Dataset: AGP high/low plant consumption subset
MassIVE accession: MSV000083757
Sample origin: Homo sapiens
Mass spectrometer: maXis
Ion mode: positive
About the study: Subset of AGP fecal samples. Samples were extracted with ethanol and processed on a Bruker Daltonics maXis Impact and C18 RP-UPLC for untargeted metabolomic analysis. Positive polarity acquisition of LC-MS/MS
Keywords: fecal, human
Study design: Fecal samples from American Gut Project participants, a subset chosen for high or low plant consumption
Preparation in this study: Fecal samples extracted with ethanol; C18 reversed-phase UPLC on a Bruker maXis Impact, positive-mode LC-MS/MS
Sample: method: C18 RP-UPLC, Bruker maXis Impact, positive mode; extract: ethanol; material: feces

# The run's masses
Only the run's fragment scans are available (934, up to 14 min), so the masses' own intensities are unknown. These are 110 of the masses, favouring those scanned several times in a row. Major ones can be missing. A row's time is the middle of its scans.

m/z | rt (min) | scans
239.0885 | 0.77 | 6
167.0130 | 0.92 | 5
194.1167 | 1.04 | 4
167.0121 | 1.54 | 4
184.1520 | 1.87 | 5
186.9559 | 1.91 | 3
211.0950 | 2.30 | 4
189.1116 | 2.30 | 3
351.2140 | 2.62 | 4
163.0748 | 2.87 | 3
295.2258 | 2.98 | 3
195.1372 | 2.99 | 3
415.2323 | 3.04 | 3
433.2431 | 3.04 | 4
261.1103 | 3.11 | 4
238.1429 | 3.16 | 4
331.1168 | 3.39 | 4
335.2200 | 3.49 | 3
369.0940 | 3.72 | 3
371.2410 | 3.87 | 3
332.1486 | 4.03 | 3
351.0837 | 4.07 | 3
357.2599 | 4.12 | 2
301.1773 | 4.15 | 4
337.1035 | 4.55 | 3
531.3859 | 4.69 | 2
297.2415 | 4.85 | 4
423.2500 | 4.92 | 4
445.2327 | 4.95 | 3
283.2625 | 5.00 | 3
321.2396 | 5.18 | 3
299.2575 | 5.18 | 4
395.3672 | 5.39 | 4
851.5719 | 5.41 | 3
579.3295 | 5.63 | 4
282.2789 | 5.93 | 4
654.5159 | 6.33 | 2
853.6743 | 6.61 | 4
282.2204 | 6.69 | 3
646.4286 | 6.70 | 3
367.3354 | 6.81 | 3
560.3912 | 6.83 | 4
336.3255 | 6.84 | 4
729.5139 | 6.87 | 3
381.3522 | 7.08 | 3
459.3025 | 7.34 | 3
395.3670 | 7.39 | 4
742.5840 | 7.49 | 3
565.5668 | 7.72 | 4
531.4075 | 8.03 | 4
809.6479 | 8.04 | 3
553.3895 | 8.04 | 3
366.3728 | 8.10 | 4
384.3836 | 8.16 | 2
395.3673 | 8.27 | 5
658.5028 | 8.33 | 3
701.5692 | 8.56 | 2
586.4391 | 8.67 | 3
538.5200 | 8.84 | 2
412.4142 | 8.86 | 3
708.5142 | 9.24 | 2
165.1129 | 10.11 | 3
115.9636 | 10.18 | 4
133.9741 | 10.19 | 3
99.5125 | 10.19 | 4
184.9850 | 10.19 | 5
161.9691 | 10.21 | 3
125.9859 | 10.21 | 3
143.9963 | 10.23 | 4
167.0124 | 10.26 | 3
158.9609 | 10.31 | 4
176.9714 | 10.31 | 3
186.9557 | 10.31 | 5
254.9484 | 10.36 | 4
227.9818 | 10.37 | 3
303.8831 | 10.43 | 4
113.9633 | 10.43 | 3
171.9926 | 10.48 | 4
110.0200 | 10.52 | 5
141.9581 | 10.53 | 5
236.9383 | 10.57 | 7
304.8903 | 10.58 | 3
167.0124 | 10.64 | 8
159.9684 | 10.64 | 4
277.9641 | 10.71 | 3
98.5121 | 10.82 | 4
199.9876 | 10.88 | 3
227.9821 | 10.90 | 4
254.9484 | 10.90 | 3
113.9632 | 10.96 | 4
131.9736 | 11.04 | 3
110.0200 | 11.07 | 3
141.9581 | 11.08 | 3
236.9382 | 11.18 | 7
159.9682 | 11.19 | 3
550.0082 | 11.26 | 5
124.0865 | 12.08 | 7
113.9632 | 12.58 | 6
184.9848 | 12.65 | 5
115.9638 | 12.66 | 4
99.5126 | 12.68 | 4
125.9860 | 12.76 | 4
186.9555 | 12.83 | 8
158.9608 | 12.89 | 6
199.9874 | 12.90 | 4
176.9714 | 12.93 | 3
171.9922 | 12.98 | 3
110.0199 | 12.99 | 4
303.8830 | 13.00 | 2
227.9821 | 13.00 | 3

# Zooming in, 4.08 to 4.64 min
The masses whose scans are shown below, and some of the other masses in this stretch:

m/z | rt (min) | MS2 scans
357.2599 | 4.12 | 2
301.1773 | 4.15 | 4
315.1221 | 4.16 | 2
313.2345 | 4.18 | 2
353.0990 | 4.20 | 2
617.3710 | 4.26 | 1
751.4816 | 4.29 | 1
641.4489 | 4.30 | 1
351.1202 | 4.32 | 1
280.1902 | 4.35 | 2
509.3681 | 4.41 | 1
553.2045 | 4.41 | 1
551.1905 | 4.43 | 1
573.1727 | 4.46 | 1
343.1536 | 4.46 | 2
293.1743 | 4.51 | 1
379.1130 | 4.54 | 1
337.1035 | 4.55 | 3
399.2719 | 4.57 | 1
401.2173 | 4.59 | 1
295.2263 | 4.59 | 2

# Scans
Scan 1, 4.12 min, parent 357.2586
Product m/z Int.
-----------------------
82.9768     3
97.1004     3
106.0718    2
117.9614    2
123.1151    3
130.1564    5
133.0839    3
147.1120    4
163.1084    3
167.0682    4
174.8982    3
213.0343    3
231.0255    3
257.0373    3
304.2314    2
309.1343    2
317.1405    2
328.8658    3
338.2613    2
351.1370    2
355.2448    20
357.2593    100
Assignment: Best ion formula, uncertain: C18H38NaO5+. This ion alone may not settle the call.

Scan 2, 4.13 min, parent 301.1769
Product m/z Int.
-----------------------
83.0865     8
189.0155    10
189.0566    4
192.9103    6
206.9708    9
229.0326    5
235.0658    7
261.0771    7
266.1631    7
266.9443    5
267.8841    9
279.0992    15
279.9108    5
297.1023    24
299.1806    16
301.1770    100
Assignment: Best ion formula, uncertain: C17H26NaO3+. This ion alone may not settle the call.

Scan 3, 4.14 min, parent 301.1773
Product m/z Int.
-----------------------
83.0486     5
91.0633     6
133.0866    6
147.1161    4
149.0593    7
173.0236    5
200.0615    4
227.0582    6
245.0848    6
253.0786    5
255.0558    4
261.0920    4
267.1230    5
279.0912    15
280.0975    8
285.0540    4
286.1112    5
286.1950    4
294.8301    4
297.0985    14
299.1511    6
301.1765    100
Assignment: Best ion formula, uncertain: C17H26NaO3+. This ion alone may not settle the call.

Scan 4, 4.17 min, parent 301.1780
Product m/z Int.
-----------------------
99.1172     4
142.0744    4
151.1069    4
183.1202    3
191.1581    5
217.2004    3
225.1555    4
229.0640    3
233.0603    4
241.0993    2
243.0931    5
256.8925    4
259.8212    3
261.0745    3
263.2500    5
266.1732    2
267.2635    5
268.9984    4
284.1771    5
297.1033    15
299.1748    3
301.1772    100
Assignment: No confident match or formula.

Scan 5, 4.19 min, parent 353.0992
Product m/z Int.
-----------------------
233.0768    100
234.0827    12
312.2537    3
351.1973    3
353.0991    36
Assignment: Ion C18H18NaO6+, likely [M+Na]+ of C18H18O6; structure open.
Fragment ions:
- 353.0991 precursor
- 233.0768 C11H14NaO4+
Structure candidates for C18H18O6 [M+Na]+, most likely first:
- O=C(OCCOCCOC(=O)c1ccccc1O)c1ccccc1 (in silico), p=22%
- not listed, p=78%

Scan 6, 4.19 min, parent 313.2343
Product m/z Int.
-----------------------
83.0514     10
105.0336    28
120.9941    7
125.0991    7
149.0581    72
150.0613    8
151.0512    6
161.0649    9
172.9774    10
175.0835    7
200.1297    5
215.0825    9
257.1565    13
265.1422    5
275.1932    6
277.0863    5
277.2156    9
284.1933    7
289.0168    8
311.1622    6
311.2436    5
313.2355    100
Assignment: The ion is C16H34NaO4+. This ion alone may not settle the call.

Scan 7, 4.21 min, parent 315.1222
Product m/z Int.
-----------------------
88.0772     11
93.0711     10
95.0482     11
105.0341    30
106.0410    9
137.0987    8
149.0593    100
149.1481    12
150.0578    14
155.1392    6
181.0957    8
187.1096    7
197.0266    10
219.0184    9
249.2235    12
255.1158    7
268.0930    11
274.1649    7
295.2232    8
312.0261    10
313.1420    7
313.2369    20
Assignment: Ion C18H19O5+, likely [M+H]+ of C18H18O5; structure open.
Fragment ions:
- 149.0593 C9H9O2+
- 105.0341 C7H5O+
- 95.0482 C6H7O+
Structure candidates for C18H18O5 [M+H]+, most likely first:
- Diethylene glycol dibenzoate, O=C(OCCOCCOC(=O)c1ccccc1)c1ccccc1, p=26%
- not listed, p=74%

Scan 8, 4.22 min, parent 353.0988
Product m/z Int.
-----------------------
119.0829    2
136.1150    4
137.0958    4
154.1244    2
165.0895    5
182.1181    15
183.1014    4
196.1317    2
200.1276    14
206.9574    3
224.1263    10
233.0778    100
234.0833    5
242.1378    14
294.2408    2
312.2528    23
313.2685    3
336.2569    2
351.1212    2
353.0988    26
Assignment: Ion C18H18NaO6+, likely [M+Na]+ of C18H18O6; structure open. This scan alone may not settle the call.
Fragment ions:
- 353.0988 precursor
- 233.0778 C11H14NaO4+
Structure candidates for C18H18O6 [M+Na]+, most likely first:
- O=C(OCCOCCOC(=O)c1ccccc1O)c1ccccc1 (in silico), p=18%
- not listed, p=82%

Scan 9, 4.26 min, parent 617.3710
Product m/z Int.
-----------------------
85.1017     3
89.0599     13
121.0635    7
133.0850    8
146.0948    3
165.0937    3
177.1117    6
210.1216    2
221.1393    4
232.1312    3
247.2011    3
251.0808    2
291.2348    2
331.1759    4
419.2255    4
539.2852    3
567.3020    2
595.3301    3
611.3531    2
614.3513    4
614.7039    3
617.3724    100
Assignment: Unknown.

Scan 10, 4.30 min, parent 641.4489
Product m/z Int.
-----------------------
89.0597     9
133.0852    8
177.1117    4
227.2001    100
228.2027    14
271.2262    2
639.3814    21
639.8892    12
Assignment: [M+H]+ of C32H64O12; a weak lead is CCCCCCCCCCCC(=O)OCCOCCOCCOCCOCCOCCOCCOCCOCCOCCO or something close to it.
Fragment ions:
- 227.2001 C14H27O2+
- 133.0852 C6H13O3+
- 89.0597 C4H9O2+
Structure candidates for C32H64O12 [M+H]+, most likely first:
- CCCCCCCCCCCC(=O)OCCOCCOCCOCCOCCOCCOCCOCCOCCOCCO, p=45%
- not listed, p=55%

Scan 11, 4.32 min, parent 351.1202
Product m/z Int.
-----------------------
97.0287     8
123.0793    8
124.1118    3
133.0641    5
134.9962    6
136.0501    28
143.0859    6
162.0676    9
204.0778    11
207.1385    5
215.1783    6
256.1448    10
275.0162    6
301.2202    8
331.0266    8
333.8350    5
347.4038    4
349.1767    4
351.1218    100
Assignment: No confident match or formula.

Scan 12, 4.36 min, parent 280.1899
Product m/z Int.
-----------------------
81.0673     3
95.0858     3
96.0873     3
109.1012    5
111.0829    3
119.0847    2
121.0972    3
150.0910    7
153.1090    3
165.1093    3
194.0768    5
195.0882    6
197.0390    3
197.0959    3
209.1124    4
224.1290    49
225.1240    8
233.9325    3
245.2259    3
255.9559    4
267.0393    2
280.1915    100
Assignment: Ion C16H26NO3+, likely [M+H]+ of C16H25NO3; structure open.

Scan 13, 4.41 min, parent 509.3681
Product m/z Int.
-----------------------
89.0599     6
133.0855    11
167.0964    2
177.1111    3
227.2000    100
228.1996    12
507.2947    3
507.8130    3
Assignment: Best ion formula, uncertain: C26H53O9+.
Fragment ions:
- 227.2000 C14H27O2+
- 133.0855 C6H13O3+
- 89.0599 C4H9O2+

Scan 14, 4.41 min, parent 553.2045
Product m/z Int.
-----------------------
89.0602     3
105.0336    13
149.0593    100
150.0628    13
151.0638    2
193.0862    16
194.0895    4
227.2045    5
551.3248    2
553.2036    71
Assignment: Tentatively bis[2-(2-benzoyloxyethoxy)ethyl] hexanedioate, O=C(CCCCC(=O)OCCOCCOC(=O)c1ccccc1)OCCOCCOC(=O)c1ccccc1 (C28H34O10, [M+Na]+).
Fragment ions:
- 553.2036 precursor
- 193.0862 C11H13O3+
- 149.0593 C9H9O2+
- 105.0336 C7H5O+
Structure candidates for C28H34O10 [M+Na]+, most likely first:
- bis[2-(2-benzoyloxyethoxy)ethyl] hexanedioate, O=C(CCCCC(=O)OCCOCCOC(=O)c1ccccc1)OCCOCCOC(=O)c1ccccc1, p=52%
- not listed, p=48%

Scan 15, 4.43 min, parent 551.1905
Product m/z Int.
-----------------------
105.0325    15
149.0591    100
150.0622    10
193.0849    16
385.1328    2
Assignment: The ion is C30H31O10+.
Fragment ions:
- 193.0849 C11H13O3+
- 149.0591 C9H9O2+
- 105.0325 C7H5O+

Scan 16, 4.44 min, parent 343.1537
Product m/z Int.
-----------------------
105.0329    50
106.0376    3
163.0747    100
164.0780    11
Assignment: Tentatively Di(propylene glycol) dibenzoate, CC(COCC(C)OC(=O)c1ccccc1)OC(=O)c1ccccc1 (C20H22O5, [M+H]+). Class: Benzene and substituted derivatives.
Fragment ions:
- 163.0747 C10H11O2+
- 105.0329 C7H5O+
Structure candidates for C20H22O5 [M+H]+, most likely first:
- Di(propylene glycol) dibenzoate, CC(COCC(C)OC(=O)c1ccccc1)OC(=O)c1ccccc1, p=68%
- 2-(2-benzoyloxypropoxy)propyl benzoate, CC(COC(=O)c1ccccc1)OCC(C)OC(=O)c1ccccc1, p=9%
- 3-(3-benzoyloxypropoxy)propyl benzoate, O=C(OCCCOCCCOC(=O)c1ccccc1)c1ccccc1, p=8%
- 2-(1-benzoyloxypropan-2-yloxy)propyl benzoate, CC(COC(=O)c1ccccc1)OC(C)COC(=O)c1ccccc1, p=8%
- not listed, p=7%

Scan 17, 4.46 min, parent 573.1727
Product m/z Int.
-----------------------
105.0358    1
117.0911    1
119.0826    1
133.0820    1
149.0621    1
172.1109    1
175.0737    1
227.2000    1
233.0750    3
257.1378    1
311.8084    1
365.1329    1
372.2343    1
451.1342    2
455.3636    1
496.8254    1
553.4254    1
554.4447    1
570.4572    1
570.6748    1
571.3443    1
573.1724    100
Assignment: The ion is C30H30NaO10+. This ion alone may not settle the call.

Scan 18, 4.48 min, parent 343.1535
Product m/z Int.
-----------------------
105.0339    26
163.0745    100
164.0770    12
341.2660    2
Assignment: Tentatively Di(propylene glycol) dibenzoate, CC(COCC(C)OC(=O)c1ccccc1)OC(=O)c1ccccc1 (C20H22O5, [M+H]+).
Fragment ions:
- 163.0745 C10H11O2+
- 105.0339 C7H5O+
Structure candidates for C20H22O5 [M+H]+, most likely first:
- Di(propylene glycol) dibenzoate, CC(COCC(C)OC(=O)c1ccccc1)OC(=O)c1ccccc1, p=61%
- 2-(2-benzoyloxypropoxy)propyl benzoate, CC(COC(=O)c1ccccc1)OCC(C)OC(=O)c1ccccc1, p=11%
- 3-(3-benzoyloxypropoxy)propyl benzoate, O=C(OCCCOCCCOC(=O)c1ccccc1)c1ccccc1, p=10%
- 2-(1-benzoyloxypropan-2-yloxy)propyl benzoate, CC(COC(=O)c1ccccc1)OC(C)COC(=O)c1ccccc1, p=9%
- not listed, p=9%

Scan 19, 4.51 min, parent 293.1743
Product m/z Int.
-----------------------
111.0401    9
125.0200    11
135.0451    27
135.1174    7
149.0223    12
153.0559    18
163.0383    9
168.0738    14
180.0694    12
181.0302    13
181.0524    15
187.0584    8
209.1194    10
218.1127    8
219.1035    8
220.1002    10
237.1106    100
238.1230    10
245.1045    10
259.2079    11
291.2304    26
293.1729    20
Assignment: Best ion formula, uncertain: C17H25O4+.

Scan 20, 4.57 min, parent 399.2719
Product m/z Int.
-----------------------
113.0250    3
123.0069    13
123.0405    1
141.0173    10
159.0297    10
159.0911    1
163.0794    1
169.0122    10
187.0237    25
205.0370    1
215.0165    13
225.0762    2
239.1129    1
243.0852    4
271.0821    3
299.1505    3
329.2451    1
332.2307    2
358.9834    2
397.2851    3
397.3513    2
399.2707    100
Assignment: Best ion formula, uncertain: C20H40NaO6+.

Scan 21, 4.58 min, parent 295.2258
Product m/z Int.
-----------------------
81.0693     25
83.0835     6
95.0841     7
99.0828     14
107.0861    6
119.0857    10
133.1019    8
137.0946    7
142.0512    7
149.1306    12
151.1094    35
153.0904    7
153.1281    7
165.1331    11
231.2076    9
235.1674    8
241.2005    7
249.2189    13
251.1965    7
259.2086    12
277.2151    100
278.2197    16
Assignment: The ion is C18H31O3+.
Fragment ions:
- 277.2151 C18H29O2+
- 153.0904 C9H13O2+
- 133.1019 C10H13+
- 119.0857 C9H11+
- 107.0861 C8H11+
- 81.0693 C6H9+

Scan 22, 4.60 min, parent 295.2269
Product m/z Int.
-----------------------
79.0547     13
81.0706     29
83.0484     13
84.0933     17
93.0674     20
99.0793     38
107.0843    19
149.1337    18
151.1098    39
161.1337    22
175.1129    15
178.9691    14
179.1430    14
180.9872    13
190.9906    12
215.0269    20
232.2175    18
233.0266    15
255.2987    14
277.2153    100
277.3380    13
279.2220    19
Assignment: The ion is C18H31O3+.

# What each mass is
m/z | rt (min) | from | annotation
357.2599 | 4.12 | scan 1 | tentatively C18H38NaO5+
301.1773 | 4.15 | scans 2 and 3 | tentatively C17H26NaO3+
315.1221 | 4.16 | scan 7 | probably C18H18O5 [M+H]+
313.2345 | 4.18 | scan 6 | probably C16H34NaO4+
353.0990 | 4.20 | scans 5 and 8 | probably C18H18O6 [M+Na]+
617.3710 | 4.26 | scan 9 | unlabelled
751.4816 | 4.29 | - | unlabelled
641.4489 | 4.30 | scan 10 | tentatively CCCCCCCCCCCC(=O)OCCOCCOCCOCCOCCOCCOCCOCCOCCOCCO or an isomer, C32H64O12 [M+H]+, usually a lab contaminant
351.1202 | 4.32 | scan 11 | unlabelled
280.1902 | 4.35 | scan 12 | probably C16H25NO3 [M+H]+
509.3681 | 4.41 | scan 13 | tentatively C26H53O9+
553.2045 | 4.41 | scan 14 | tentatively bis[2-(2-benzoyloxyethoxy)ethyl] hexanedioate, C28H34O10 [M+Na]+, usually a lab contaminant
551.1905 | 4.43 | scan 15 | C30H31O10+
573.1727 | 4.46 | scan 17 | probably C30H30NaO10+
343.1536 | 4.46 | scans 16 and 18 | tentatively Di(propylene glycol) dibenzoate, C20H22O5 [M+H]+, usually a lab contaminant
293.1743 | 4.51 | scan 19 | tentatively C17H25O4+
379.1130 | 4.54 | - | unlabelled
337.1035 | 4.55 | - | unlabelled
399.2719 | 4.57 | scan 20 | tentatively C20H40NaO6+
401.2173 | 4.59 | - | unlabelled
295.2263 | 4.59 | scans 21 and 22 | C18H31O3+